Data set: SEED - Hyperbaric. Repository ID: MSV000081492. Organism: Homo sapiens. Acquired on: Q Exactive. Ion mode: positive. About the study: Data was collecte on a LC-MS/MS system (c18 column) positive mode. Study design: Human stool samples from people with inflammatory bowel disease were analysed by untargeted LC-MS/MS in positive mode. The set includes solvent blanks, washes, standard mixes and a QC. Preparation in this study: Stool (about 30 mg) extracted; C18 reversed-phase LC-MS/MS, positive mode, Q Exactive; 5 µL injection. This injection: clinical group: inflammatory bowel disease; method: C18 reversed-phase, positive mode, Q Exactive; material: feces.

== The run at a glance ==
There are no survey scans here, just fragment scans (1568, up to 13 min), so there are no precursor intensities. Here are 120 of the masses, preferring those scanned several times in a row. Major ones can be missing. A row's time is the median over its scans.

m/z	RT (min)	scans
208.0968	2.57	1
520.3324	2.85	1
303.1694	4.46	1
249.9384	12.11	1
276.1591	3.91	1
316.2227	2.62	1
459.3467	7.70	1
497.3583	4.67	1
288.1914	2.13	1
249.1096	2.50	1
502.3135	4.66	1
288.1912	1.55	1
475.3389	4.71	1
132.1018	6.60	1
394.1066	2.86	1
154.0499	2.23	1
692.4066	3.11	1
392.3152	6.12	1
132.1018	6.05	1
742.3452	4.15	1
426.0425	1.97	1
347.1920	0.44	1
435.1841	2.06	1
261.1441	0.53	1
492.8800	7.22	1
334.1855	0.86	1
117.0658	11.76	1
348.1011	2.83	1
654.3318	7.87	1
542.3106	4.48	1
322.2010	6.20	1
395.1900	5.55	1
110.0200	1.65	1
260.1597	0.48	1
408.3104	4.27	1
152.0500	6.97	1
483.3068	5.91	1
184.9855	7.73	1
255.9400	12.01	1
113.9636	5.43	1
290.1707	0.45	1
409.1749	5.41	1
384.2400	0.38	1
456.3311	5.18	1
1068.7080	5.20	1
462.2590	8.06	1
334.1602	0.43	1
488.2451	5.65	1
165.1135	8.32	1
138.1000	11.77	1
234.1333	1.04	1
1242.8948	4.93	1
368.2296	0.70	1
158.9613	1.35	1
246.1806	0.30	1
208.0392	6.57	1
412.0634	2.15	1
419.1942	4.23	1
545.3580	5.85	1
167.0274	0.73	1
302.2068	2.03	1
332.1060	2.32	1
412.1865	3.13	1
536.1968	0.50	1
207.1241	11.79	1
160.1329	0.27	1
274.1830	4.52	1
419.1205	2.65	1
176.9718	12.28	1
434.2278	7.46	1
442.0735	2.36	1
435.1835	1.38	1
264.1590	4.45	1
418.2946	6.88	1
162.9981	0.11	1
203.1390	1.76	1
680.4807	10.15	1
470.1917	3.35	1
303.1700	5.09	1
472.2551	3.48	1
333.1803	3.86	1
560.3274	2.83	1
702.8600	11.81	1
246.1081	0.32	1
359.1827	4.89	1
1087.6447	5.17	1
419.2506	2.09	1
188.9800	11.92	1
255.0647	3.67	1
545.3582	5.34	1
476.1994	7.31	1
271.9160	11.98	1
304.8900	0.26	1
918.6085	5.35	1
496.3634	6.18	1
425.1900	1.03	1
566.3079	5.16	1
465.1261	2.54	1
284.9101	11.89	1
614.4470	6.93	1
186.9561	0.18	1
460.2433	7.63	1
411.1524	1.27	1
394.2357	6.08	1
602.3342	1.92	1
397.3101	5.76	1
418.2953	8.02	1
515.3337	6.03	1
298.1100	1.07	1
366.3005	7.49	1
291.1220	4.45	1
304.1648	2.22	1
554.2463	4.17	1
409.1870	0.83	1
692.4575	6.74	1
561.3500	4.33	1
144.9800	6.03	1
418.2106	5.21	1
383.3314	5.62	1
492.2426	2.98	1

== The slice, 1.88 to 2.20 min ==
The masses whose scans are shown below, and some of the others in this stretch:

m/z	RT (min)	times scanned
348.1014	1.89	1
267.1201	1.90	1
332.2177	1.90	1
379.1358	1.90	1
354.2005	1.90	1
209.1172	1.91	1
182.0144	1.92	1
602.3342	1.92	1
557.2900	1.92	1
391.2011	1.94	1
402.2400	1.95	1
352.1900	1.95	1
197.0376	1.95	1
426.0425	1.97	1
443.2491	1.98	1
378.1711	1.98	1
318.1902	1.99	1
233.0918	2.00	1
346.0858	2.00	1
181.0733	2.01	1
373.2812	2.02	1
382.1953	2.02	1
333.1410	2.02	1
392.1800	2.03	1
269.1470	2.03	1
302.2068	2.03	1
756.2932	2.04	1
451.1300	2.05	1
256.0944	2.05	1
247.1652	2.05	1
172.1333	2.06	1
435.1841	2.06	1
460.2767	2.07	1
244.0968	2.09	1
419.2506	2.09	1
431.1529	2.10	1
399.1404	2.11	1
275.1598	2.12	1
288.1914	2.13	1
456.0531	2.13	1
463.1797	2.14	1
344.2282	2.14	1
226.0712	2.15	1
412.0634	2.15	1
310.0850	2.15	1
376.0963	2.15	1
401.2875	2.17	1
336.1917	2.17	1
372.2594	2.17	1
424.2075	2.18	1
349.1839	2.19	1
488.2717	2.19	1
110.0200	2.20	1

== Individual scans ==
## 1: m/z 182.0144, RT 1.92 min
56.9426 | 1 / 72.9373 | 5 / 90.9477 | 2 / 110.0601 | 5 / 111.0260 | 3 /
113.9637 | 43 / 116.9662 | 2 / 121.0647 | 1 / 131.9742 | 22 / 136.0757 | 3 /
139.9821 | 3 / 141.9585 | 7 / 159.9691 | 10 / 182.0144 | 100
Likely inorganic or metal-containing ion. Confidence 0.65.

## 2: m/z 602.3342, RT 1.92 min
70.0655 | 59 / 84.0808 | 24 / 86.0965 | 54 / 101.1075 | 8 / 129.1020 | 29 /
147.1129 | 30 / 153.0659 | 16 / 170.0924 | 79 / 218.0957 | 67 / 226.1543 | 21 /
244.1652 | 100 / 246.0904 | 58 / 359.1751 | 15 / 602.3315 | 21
Likely formula C26H47N7O7S ([M+H]+, ion C26H48N7O7S+). Confidence 0.98.
Annotated peaks: 70.0655: C4H8N+; 84.0808: C5H10N+; 86.0965: C5H12N+; 101.1075: C5H13N2+; 129.1020: C6H13N2O+; 147.1129: C6H15N2O2+; 153.0659: C7H9N2O2+; 170.0924: C7H12N3O2+; 226.1543: C11H20N3O2+; 244.1652: C11H22N3O3+; 359.1751: C15H27N4O4S+; 602.3315: C26H48N7O7S+ precursor

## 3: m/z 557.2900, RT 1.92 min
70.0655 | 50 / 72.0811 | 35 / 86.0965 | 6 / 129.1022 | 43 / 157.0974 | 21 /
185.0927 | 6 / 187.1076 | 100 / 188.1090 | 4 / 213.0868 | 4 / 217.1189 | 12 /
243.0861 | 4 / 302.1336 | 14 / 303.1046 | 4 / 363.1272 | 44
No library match. No formula scored well. By mass alone: 157.0974 C7H13N2O2+, 129.1022 C6H13N2O+, 86.0965 C5H12N+, 72.0811 C4H10N+, 70.0655 C4H8N+.

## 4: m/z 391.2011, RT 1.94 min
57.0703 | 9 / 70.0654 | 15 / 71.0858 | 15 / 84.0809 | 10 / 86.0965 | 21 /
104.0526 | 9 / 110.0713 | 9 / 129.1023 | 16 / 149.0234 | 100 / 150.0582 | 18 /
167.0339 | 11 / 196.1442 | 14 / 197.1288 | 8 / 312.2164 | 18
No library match. Formula candidates: C16H31N4O5S+ 0.45. By mass alone: 129.1023 C6H13N2O+, 110.0713 C5H8N3+, 86.0965 C5H12N+, 84.0809 C5H10N+, 71.0858 C5H11+, 70.0654 C4H8N+, 57.0703 C4H9+.

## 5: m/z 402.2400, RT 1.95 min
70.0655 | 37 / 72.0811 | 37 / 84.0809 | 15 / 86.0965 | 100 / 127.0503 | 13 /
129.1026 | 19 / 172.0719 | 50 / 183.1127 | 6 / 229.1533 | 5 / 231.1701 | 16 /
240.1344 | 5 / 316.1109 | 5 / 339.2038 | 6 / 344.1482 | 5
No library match. No formula scored well. By mass alone: 172.0719 C6H10N3O3+, 129.1026 C6H13N2O+, 127.0503 C5H7N2O2+, 86.0965 C5H12N+, 84.0809 C5H10N+, 72.0811 C4H10N+, 70.0655 C4H8N+.

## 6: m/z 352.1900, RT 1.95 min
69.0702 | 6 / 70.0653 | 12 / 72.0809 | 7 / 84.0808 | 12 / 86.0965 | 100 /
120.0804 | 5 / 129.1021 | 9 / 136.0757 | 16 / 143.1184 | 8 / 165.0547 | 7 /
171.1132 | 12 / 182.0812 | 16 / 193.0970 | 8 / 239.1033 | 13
Tentative composition C14H30N3O5S+. Another ion of the same compound would help confirm this. Confidence 0.82.
Annotated peaks: 69.0702: C5H9+; 70.0653: C4H8N+; 72.0809: C4H10N+; 84.0808: C5H10N+; 86.0965: C5H12N+; 120.0804: C8H10N+; 129.1021: C6H13N2O+; 136.0757: C8H10NO+; 143.1184: C7H15N2O+; 165.0547: C9H9O3+; 171.1132: C8H15N2O2+ (loss of C6H15NO3S); 182.0812: C9H12NO3+; 193.0970: C10H13N2O2+

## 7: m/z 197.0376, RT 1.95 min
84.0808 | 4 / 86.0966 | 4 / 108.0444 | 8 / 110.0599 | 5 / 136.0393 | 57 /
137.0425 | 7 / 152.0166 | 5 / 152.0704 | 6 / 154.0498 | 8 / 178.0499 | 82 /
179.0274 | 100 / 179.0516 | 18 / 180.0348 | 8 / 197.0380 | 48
Tentative composition C8H9N2O2S+. Confidence 0.55.
Annotated peaks: 108.0444: C6H6NO+ (loss of C2H3NOS); 110.0599: C6H8NO+ (loss of C2HNOS); 136.0393: C7H6NO2+ (loss of CH3NS); 152.0166: C7H6NOS+ (loss of CH3NO); 179.0274: C8H7N2OS+ (loss of H2O); 197.0380: C8H9N2O2S+ precursor

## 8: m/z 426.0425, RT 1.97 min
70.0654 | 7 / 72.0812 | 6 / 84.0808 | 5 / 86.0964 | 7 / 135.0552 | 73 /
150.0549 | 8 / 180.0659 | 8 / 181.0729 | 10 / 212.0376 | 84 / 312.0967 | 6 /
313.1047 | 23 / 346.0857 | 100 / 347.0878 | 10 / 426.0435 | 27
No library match. Formula candidates: C16H16N3O7S2+ 0.74. Top candidate: [M+H]+ of C16H15N3O7S2. Under C16H16N3O7S2+: assigned ions: 346.0857 C16H16N3O4S+, 312.0967 C16H14N3O4+, 212.0376 C9H10NO3S+, 180.0659 C9H10NO3+, 150.0549 C8H8NO2+, 135.0552 C7H7N2O+, 84.0808 C5H10N+, 72.0812 C4H10N+, 70.0654 C4H8N+. Losses from the precursor: SO3 to 346.0857.

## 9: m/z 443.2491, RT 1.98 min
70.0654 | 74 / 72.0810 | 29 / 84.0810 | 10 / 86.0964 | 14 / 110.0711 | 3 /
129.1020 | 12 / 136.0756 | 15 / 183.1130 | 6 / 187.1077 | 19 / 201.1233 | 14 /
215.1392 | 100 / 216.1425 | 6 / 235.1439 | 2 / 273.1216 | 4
Likely formula C20H34N4O7 ([M+H]+, ion C20H35N4O7+). Confidence 0.99.
Annotated peaks: 70.0654: C4H8N+; 72.0810: C4H10N+; 84.0810: C5H10N+; 86.0964: C5H12N+; 129.1020: C6H13N2O+; 136.0756: C8H10NO+; 183.1130: C9H15N2O2+; 187.1077: C8H15N2O3+; 201.1233: C9H17N2O3+; 215.1392: C10H19N2O3+

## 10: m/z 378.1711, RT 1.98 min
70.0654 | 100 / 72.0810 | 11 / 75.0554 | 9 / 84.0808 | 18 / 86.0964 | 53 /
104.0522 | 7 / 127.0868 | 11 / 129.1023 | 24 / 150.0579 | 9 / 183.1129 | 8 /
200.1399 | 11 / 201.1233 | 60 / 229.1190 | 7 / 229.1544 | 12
Likely formula C15H27N3O6S ([M+H]+, ion C15H28N3O6S+). Confidence 0.96.
Chance of each structure for C15H27N3O6S [M+H]+: Ile-Asp-Met, CCC(C)C(N)C(=O)NC(CC(=O)O)C(=O)NC(CCSC)C(=O)O (7%); Leu-Asp-Met, CSCCC(NC(=O)C(CC(=O)O)NC(=O)C(N)CC(C)C)C(=O)O (4%); other (89%)
Annotated peaks: 70.0654: C4H8N+; 72.0810: C4H10N+; 75.0554: C2H7N2O+; 84.0808: C5H10N+; 86.0964: C5H12N+; 104.0522: C4H10NS+; 127.0868: C6H11N2O+; 129.1023: C6H13N2O+; 150.0579: C5H12NO2S+; 183.1129: C9H15N2O2+ (loss of C6H13NO4S); 200.1399: C9H18N3O2+ (loss of C6H10O4S); 201.1233: C9H17N2O3+ (loss of C6H11NO3S); 229.1190: C10H17N2O4+ (loss of C5H11NO2S); 229.1544: C11H21N2O3+ (loss of C4H7NO3S)

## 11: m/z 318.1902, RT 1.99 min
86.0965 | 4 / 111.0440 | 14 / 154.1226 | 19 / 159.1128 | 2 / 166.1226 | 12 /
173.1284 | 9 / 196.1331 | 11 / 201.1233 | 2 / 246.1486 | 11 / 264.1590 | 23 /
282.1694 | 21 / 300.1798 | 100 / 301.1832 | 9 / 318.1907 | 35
Likely formula C15H27NO6 ([M+H]+, ion C15H28NO6+). Confidence 0.96.
Annotated peaks: 86.0965: C5H12N+; 111.0440: C6H7O2+; 154.1226: C9H16NO+ (loss of C6H12O5); 166.1226: C10H16NO+ (loss of C5H12O5); 196.1331: C11H18NO2+ (loss of C4H10O4); 246.1486: C15H20NO2+; 264.1590: C15H22NO3+ (loss of 3 H2O); 282.1694: C15H24NO4+ (loss of 2 H2O); 300.1798: C15H26NO5+ (loss of H2O); 318.1907: C15H28NO6+ precursor

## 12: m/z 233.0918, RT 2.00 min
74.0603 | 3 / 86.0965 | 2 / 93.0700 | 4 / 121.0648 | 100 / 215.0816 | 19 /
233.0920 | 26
Likely formula C12H12N2O3 ([M+H]+, ion C12H13N2O3+). Confidence 0.94.
Chance of each structure for C12H12N2O3 [M+H]+: 1-[2-(4-hydroxyphenyl)ethyl]imidazole-4-carboxylic acid, O=C(O)c1cn(CCc2ccc(O)cc2)cn1 (15%); 1-[2-(4-hydroxyphenyl)ethylamino]pyrrole-2,5-dione, O=C1C=CC(=O)N1NCCc1ccc(O)cc1 (5%); N-[2-(4-hydroxyphenyl)ethyl]-1,2-oxazole-3-carboxamide, O=C(NCCc1ccc(O)cc1)c1ccon1 (4%); other (76%)
Annotated peaks: 121.0648: C8H9O+ (loss of C4H4N2O2); 215.0816: C12H11N2O2+ (loss of H2O); 233.0920: C12H13N2O3+ precursor

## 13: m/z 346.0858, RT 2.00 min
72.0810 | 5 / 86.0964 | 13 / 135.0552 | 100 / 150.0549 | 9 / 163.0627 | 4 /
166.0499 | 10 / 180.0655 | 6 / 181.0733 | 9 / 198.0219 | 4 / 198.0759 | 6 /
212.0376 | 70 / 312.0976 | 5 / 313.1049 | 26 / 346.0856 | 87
Likely formula C16H15N3O4S ([M+H]+, ion C16H16N3O4S+). Confidence 0.97. Class: Benzimidazoles.
Chance of each structure for C16H15N3O4S [M+H]+: COc1c(C(=O)O)cnc(CSc2nc3ccc(O)cc3[nH]2)c1C (in silico) (19%); other (81%)
Annotated peaks: 72.0810: C4H10N+; 135.0552: C7H7N2O+; 150.0549: C8H8NO2+ (loss of C8H8N2O2S); 166.0499: C8H8NO3+ (loss of C8H8N2OS); 180.0655: C9H10NO3+ (loss of C7H6N2OS); 198.0219: C8H8NO3S+ (loss of C8H8N2O); 198.0759: C9H12NO4+ (loss of C7H4N2S); 212.0376: C9H10NO3S+ (loss of C7H6N2O); 312.0976: C16H14N3O4+ (loss of H2S); 313.1049: C16H15N3O4+•; 346.0856: C16H16N3O4S+ precursor

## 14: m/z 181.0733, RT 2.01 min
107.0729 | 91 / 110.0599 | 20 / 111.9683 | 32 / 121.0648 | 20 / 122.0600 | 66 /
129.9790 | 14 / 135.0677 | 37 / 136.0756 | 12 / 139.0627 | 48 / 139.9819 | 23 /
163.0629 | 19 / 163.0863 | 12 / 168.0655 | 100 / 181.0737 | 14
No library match. No formula scored well. Losses from the precursor: H2O to 163.0629, C2H2O to 139.0627, CH2O2 to 135.0677, C2H2O3 to 107.0729. By mass alone: 168.0655 C8H10NO3+, 136.0756 C8H10NO+, 122.0600 C7H8NO+, 121.0648 C8H9O+, 110.0599 C6H8NO+.

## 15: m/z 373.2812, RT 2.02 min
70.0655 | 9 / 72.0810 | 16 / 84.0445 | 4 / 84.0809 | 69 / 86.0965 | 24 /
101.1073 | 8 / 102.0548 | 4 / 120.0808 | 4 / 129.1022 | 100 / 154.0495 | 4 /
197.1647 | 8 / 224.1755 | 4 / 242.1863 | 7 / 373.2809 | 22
Tentatively Lys-Ile-Leu, CCC(C)C(NC(=O)C(N)CCCCN)C(=O)NC(CC(C)C)C(=O)O or a related isomer (C18H36N4O4, [M+H]+). Confidence 0.52. Class: Polypeptides.
Annotated peaks: 70.0655: C4H8N+; 72.0810: C4H10N+; 84.0809: C5H10N+; 86.0965: C5H12N+; 101.1073: C5H13N2+; 129.1022: C6H13N2O+; 197.1647: C11H21N2O+ (loss of C7H16N2O3); 242.1863: C12H24N3O2+ (loss of C6H13NO2); 373.2809: C18H37N4O4+ precursor

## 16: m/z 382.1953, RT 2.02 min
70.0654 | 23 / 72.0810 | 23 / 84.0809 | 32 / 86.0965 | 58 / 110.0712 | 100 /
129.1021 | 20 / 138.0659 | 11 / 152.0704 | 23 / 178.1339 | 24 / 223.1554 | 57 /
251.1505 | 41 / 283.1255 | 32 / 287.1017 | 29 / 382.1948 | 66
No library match. No formula scored well. By mass alone: 152.0704 C8H10NO2+, 138.0659 C6H8N3O+, 129.1021 C6H13N2O+, 110.0712 C5H8N3+, 86.0965 C5H12N+, 84.0809 C5H10N+, 72.0810 C4H10N+, 70.0654 C4H8N+.

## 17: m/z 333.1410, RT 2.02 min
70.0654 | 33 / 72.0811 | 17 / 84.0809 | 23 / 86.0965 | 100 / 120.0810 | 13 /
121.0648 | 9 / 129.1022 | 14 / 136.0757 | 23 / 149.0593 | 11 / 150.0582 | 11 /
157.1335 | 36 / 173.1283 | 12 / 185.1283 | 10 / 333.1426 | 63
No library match. Formula candidates: C12H21N4O7+ 0.56. Top candidate: [M+H]+ of C12H20N4O7. Under C12H21N4O7+: assigned product ions: 185.1283 C9H17N2O2+, 173.1283 C8H17N2O2+, 157.1335 C8H17N2O+, 149.0593 C9H9O2+, 136.0757 C8H10NO+, 129.1022 C6H13N2O+, 121.0648 C8H9O+, 120.0810 C8H10N+, 86.0965 C5H12N+, 84.0809 C5H10N+, 72.0811 C4H10N+, 70.0654 C4H8N+.

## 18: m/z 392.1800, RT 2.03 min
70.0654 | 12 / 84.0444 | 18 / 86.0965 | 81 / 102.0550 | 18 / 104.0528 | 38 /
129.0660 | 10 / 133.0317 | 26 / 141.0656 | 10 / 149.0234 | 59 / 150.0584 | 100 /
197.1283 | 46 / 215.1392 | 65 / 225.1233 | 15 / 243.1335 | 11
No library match. No formula scored well. By mass alone: 141.0656 C6H9N2O2+, 129.0660 C5H9N2O2+, 102.0550 C4H8NO2+, 86.0965 C5H12N+, 84.0444 C4H6NO+, 70.0654 C4H8N+.

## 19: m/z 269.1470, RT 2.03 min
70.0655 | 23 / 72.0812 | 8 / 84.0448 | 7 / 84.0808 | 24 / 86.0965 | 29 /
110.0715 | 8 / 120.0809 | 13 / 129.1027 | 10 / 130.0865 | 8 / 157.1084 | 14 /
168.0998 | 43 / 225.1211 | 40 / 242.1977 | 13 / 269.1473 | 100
Likely formula C11H22N2O4 ([M+Na]+, ion C11H22N2NaO4+). Confidence 0.92.
Annotated peaks: 70.0655: C4H8N+ (loss of C7H14NNaO4); 72.0812: C4H10N+ (loss of C7H12NNaO4); 84.0448: C4H6NO+ (loss of C7H16NNaO3); 84.0808: C5H10N+ (loss of C6H12NNaO4); 86.0965: C5H12N+ (loss of C6H10NNaO4); 120.0809: C8H10N+; 129.1027: C6H13N2O+ (loss of C5H9NaO3); 130.0865: C6H12NO2+ (loss of C5H10NNaO2); 168.0998: C7H15NNaO2+ (loss of C4H7NO2); 225.1211: C9H18N2NaO3+ (loss of C2H4O); 269.1473: C11H22N2NaO4+ precursor

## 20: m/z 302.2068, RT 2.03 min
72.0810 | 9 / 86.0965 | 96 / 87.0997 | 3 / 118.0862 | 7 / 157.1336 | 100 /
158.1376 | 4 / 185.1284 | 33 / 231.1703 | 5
Tentatively Ala-Ile-Val, CCC(C)C(NC(=O)C(C)N)C(=O)NC(C(=O)O)C(C)C or a related isomer (C14H27N3O4, [M+H]+). Confidence 0.59.
Annotated peaks: 72.0810: C4H10N+; 86.0965: C5H12N+; 118.0862: C5H12NO2+ (loss of C9H16N2O2); 157.1336: C8H17N2O+ (loss of C6H11NO3); 185.1284: C9H17N2O2+ (loss of C5H11NO2); 231.1703: C11H23N2O3+ (loss of C3H5NO)

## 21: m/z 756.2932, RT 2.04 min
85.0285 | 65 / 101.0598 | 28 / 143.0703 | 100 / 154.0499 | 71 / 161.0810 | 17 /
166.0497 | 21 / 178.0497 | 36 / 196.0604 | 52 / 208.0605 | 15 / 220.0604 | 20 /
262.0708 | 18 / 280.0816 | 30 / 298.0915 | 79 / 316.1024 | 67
Tentative composition C31H50NO20+. Confidence 0.50.
Annotated peaks: 85.0285: C4H5O2+; 101.0598: C5H9O2+; 143.0703: C7H11O3+; 154.0499: C7H8NO3+; 161.0810: C7H13O4+; 166.0497: C8H8NO3+; 178.0497: C9H8NO3+; 196.0604: C9H10NO4+; 208.0605: C10H10NO4+; 220.0604: C11H10NO4+; 262.0708: C13H12NO5+; 280.0816: C13H14NO6+; 298.0915: C13H16NO7+; 316.1024: C13H18NO8+

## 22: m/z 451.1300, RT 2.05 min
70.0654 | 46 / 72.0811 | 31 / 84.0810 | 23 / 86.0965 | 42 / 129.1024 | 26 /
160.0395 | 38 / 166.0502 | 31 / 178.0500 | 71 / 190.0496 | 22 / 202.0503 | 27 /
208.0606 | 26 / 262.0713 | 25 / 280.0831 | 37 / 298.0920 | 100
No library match. Formula candidates: C15H23N4O12+ 0.58. Top candidate: [M+H]+ of C15H22N4O12. Under C15H23N4O12+: fragments: 298.0920 C13H16NO7+, 262.0713 C13H12NO5+, 208.0606 C10H10NO4+, 202.0503 C11H8NO3+, 190.0496 C10H8NO3+, 178.0500 C9H8NO3+, 166.0502 C8H8NO3+, 160.0395 C9H6NO2+, 129.1024 C6H13N2O+, 86.0965 C5H12N+, 84.0810 C5H10N+, 72.0811 C4H10N+, 70.0654 C4H8N+.

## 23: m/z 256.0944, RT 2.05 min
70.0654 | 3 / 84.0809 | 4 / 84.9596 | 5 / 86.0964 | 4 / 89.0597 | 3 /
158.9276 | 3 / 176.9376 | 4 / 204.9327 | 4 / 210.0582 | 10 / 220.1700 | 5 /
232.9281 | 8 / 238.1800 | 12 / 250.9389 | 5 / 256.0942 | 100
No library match. No formula scored well. By mass alone: 89.0597 C4H9O2+, 86.0964 C5H12N+, 84.0809 C5H10N+, 70.0654 C4H8N+.

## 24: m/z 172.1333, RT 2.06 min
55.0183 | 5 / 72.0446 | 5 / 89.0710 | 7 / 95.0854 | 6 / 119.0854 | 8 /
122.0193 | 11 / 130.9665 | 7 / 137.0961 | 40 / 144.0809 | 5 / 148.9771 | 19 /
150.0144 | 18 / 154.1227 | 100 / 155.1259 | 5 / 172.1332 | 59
Likely gabapentin, NCC1(CC(=O)O)CCCCC1 or a close isomer (C9H17NO2, [M+H]+). Confidence 0.86.
Chance of each structure for C9H17NO2 [M+H]+: gabapentin, NCC1(CC(=O)O)CCCCC1 (47%); other (53%)
Annotated peaks: 55.0183: C3H3O+ (loss of C6H15NO); 72.0446: C3H6NO+ (loss of C6H12O); 95.0854: C7H11+ (loss of C2H7NO2); 119.0854: C9H11+ (loss of 2 H2O + NH3); 137.0961: C9H13O+ (loss of H2O + NH3); 154.1227: C9H16NO+ (loss of H2O); 172.1332: C9H18NO2+ precursor

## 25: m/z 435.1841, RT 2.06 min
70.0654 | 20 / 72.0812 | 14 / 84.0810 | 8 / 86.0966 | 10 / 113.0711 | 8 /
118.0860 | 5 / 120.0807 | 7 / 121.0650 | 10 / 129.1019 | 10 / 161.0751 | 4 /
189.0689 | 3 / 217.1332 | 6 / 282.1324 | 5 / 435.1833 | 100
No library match. No formula scored well. By mass alone: 121.0650 C8H9O+, 120.0807 C8H10N+, 118.0860 C5H12NO2+, 113.0711 C5H9N2O+, 86.0966 C5H12N+, 84.0810 C5H10N+, 72.0812 C4H10N+, 70.0654 C4H8N+.

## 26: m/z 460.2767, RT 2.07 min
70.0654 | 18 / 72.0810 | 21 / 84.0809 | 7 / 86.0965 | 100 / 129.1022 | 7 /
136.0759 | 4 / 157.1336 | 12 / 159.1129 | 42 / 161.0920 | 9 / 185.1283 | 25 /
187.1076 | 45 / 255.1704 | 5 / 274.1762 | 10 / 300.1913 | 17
Likely formula C20H37N5O7 ([M+H]+, ion C20H38N5O7+). Confidence 0.95.
Chance of each structure for C20H37N5O7 [M+H]+: CCC(C)C(NC(=O)C(NC(=O)C(N)CO)C(C)C)C(=O)NC(C)C(=O)NC(C)C(=O)O (in silico) (11%); other (89%)
Annotated peaks: 70.0654: C4H8N+; 72.0810: C4H10N+; 84.0809: C5H10N+; 86.0965: C5H12N+; 129.1022: C6H13N2O+; 136.0759: C8H10NO+; 157.1336: C8H17N2O+; 159.1129: C7H15N2O2+; 161.0920: C6H13N2O3+; 185.1283: C9H17N2O2+; 187.1076: C8H15N2O3+; 255.1704: C13H23N2O3+; 274.1762: C12H24N3O4+ (loss of C8H14N2O3); 300.1913: C14H26N3O4+ (loss of C6H12N2O3)

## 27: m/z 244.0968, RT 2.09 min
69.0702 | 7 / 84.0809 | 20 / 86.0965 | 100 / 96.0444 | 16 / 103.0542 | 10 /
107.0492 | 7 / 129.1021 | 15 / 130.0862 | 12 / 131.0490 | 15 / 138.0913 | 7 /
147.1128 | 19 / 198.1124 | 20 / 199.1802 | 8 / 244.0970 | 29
Tentative composition C14H14NO3+.

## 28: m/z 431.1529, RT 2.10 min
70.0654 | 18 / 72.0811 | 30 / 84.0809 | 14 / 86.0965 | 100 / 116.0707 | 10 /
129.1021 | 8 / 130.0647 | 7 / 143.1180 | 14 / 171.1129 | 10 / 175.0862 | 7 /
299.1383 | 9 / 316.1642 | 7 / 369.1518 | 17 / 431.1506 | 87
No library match. No formula scored well. By mass alone: 171.1129 C8H15N2O2+, 143.1180 C7H15N2O+, 130.0647 C9H8N+, 129.1021 C6H13N2O+, 116.0707 C5H10NO2+, 86.0965 C5H12N+, 84.0809 C5H10N+, 72.0811 C4H10N+, 70.0654 C4H8N+.

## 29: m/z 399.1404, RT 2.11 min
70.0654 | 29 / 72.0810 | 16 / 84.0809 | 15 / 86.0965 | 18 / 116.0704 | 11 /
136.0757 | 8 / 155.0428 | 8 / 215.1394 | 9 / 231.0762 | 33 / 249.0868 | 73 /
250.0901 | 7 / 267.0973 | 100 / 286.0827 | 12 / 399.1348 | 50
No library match. Formula candidates: C17H23N2O9+ 0.26. Losses from the precursor: C5H8O4 to 267.0973. By mass alone: 136.0757 C8H10NO+, 116.0704 C5H10NO2+, 86.0965 C5H12N+, 84.0809 C5H10N+, 72.0810 C4H10N+, 70.0654 C4H8N+.

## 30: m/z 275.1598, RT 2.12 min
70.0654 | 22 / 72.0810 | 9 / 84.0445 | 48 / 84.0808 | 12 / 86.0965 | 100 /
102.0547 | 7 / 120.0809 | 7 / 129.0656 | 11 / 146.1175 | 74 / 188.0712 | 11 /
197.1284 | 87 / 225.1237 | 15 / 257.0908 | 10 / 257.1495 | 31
Likely formula C12H22N2O5 ([M+H]+, ion C12H23N2O5+). Confidence 0.99.
Chance of each structure for C12H22N2O5 [M+H]+: COC(=O)C(CC(C)C)NC(=O)C(N)CCC(=O)O (in silico) (18%); other (82%)
Annotated peaks: 70.0654: C4H8N+; 72.0810: C4H10N+; 84.0445: C4H6NO+ (loss of C8H17NO4); 84.0808: C5H10N+ (loss of C7H13NO5); 86.0965: C5H12N+ (loss of C7H11NO5); 102.0547: C4H8NO2+ (loss of C8H15NO3); 120.0809: C8H10N+; 129.0656: C5H9N2O2+ (loss of C7H14O3); 146.1175: C7H16NO2+ (loss of C5H7NO3); 197.1284: C10H17N2O2+ (loss of C2H6O3); 225.1237: C11H17N2O3+; 257.1495: C12H21N2O4+ (loss of H2O)

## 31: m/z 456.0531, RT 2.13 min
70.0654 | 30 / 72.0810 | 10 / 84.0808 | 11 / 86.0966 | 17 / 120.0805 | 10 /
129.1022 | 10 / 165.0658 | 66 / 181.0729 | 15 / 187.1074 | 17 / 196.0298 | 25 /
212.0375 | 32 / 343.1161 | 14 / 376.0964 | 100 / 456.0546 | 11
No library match. Formula candidates: C17H18N3O8S2+ 0.52. Top candidate: [M+H]+ of C17H17N3O8S2. Under C17H18N3O8S2+: fragments: 376.0964 C17H18N3O5S+, 212.0375 C9H10NO3S+, 165.0658 C8H9N2O2+, 120.0805 C8H10N+, 86.0966 C5H12N+, 84.0808 C5H10N+, 72.0810 C4H10N+, 70.0654 C4H8N+. Losses from the precursor: SO3 to 376.0964.

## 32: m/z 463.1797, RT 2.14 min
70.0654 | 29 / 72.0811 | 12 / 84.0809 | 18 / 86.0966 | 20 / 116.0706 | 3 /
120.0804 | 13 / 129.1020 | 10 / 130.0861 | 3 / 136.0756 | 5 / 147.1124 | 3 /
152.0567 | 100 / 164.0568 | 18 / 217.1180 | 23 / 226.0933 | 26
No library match. No formula scored well. By mass alone: 164.0568 C6H6N5O+, 136.0756 C8H10NO+, 129.1020 C6H13N2O+, 120.0804 C8H10N+, 86.0966 C5H12N+, 84.0809 C5H10N+, 72.0811 C4H10N+, 70.0654 C4H8N+.

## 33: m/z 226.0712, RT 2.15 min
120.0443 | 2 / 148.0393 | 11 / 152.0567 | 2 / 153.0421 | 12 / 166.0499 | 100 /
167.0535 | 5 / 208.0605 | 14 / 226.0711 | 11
Likely formula C10H11NO5 ([M+H]+, ion C10H12NO5+). Confidence 1.00.
Chance of each structure for C10H11NO5 [M+H]+: O=C(O)CCNc1cc(C(=O)O)ccc1O (in silico) (20%); other (80%)
Annotated peaks: 148.0393: C8H6NO2+ (loss of C2H6O3); 153.0421: C7H7NO3+•; 166.0499: C8H8NO3+ (loss of C2H4O2); 208.0605: C10H10NO4+ (loss of H2O); 226.0711: C10H12NO5+ precursor

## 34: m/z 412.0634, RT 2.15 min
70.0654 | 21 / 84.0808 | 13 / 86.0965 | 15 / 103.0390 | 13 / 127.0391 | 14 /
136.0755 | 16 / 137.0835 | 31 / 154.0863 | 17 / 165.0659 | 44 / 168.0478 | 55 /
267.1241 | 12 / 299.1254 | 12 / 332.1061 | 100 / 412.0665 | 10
Tentative composition C16H18N3O6S2+. This scan alone may not settle the call. Confidence 0.73.
Chance of each structure for C16H17N3O6S2 [M+H]+: COc1c(C)cnc(CS(=O)c2nc3ccc(OS(=O)(=O)O)cc3[nH]2)c1C (in silico) (13%); other (87%)
Annotated peaks: 70.0654: C4H8N+; 84.0808: C5H10N+; 86.0965: C5H12N+; 103.0390: C4H7O3+; 127.0391: C6H7O3+; 136.0755: C8H10NO+; 137.0835: C8H11NO+•; 154.0863: C8H12NO2+; 165.0659: C8H9N2O2+; 168.0478: C8H10NOS+; 299.1254: C16H17N3O3+•; 332.1061: C16H18N3O3S+ (loss of SO3); 412.0665: C16H18N3O6S2+ precursor

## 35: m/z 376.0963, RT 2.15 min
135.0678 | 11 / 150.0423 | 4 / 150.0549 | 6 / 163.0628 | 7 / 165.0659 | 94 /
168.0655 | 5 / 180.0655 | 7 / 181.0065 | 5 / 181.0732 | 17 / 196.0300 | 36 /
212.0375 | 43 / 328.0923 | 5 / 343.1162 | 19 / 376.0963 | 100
Likely formula C17H17N3O5S ([M+H]+, ion C17H18N3O5S+). Confidence 0.94.
Annotated peaks: 135.0678: C8H9NO+•; 150.0549: C8H8NO2+; 165.0659: C8H9N2O2+; 168.0655: C8H10NO3+; 180.0655: C9H10NO3+ (loss of C8H8N2O2S); 181.0065: C7H5N2O2S+ (loss of C10H13NO3); 181.0732: C9H11NO3+•; 212.0375: C9H10NO3S+ (loss of C8H8N2O2); 328.0923: C16H14N3O5+ (loss of CH4S); 343.1162: C17H17N3O5+•; 376.0963: C17H18N3O5S+ precursor

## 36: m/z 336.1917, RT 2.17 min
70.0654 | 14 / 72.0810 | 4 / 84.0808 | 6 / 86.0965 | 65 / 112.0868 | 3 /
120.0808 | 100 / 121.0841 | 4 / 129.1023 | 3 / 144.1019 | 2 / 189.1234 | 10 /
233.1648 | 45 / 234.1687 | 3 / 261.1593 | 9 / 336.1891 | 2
Tentatively Phe-Leu-Gly, CC(C)CC(NC(=O)C(N)Cc1ccccc1)C(=O)NCC(=O)O or a related isomer (C17H25N3O4, [M+H]+). Confidence 0.52.
Annotated peaks: 70.0654: C4H8N+; 84.0808: C5H10N+; 86.0965: C5H12N+; 120.0808: C8H10N+; 189.1234: C8H17N2O3+ (loss of C9H9NO); 233.1648: C14H21N2O+ (loss of C3H5NO3); 261.1593: C15H21N2O2+ (loss of C2H5NO2); 336.1891: C17H26N3O4+ precursor

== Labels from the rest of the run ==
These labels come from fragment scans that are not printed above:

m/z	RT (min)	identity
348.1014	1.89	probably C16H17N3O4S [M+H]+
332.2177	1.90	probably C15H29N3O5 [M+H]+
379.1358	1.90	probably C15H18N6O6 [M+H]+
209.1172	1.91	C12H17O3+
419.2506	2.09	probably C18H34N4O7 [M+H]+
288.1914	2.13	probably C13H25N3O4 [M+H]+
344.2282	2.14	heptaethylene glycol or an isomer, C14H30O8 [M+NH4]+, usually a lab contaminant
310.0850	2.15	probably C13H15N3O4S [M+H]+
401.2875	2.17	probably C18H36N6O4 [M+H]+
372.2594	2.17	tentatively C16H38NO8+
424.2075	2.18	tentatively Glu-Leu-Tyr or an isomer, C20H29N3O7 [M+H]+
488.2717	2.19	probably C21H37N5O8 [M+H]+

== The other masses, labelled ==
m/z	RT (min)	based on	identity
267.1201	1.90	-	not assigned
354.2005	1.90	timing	probably [M+Na]+ of the molecule that gives 332.2177 (C15H29N3O5)
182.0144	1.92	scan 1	probably an inorganic or metal-containing ion
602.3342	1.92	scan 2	probably C26H47N7O7S [M+H]+
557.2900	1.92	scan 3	not assigned
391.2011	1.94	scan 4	not assigned
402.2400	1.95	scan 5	not assigned
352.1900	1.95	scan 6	tentatively C14H30N3O5S+
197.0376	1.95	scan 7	tentatively C8H9N2O2S+
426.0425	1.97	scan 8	not assigned
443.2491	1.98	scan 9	probably C20H34N4O7 [M+H]+
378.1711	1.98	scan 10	probably C15H27N3O6S [M+H]+
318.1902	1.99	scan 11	probably C15H27NO6 [M+H]+
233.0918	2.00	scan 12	probably C12H12N2O3 [M+H]+
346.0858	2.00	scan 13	probably C16H15N3O4S [M+H]+
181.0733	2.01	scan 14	not assigned
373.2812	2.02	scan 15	tentatively Lys-Ile-Leu or an isomer, C18H36N4O4 [M+H]+
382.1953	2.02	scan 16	not assigned
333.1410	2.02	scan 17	not assigned
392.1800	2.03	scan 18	not assigned
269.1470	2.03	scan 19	probably C11H22N2O4 [M+Na]+
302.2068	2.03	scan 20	tentatively Ala-Ile-Val or an isomer, C14H27N3O4 [M+H]+
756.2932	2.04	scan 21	tentatively C31H50NO20+
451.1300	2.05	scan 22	not assigned
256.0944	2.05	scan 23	not assigned
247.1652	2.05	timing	probably [M+H]+ of the molecule that gives 269.1470 (C11H22N2O4)
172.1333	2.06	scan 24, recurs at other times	likely gabapentin or an isomer, C9H17NO2 [M+H]+ (perhaps background, or a peak's tail)
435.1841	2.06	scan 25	not assigned
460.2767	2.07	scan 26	probably C20H37N5O7 [M+H]+
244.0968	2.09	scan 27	tentatively C14H14NO3+
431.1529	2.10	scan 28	not assigned
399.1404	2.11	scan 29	not assigned
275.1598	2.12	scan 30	probably C12H22N2O5 [M+H]+
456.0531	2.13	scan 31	not assigned
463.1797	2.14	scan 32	not assigned
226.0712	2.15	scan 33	probably C10H11NO5 [M+H]+
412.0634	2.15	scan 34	tentatively C16H18N3O6S2+
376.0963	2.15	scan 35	probably C17H17N3O5S [M+H]+
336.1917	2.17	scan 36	tentatively Phe-Leu-Gly or an isomer, C17H25N3O4 [M+H]+
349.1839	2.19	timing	probably [M+Na]+ of the molecule that gives 344.2282 (heptaethylene glycol or an isomer), usually a lab contaminant
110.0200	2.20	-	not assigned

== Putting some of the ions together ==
- At 1.90 min, 2 masses probably come from one molecule, C15H29N3O5: 332.2177 [M+H]+ and 354.2005 [M+Na]+.
- At 2.03 min, 2 masses probably come from one molecule, C11H22N2O4: 269.1470 [M+Na]+ and 247.1652 [M+H]+.
- At 2.14 min, 2 masses probably come from one molecule, heptaethylene glycol or an isomer (C14H30O8), usually a lab contaminant: 344.2282 [M+NH4]+ and 349.1839 [M+Na]+.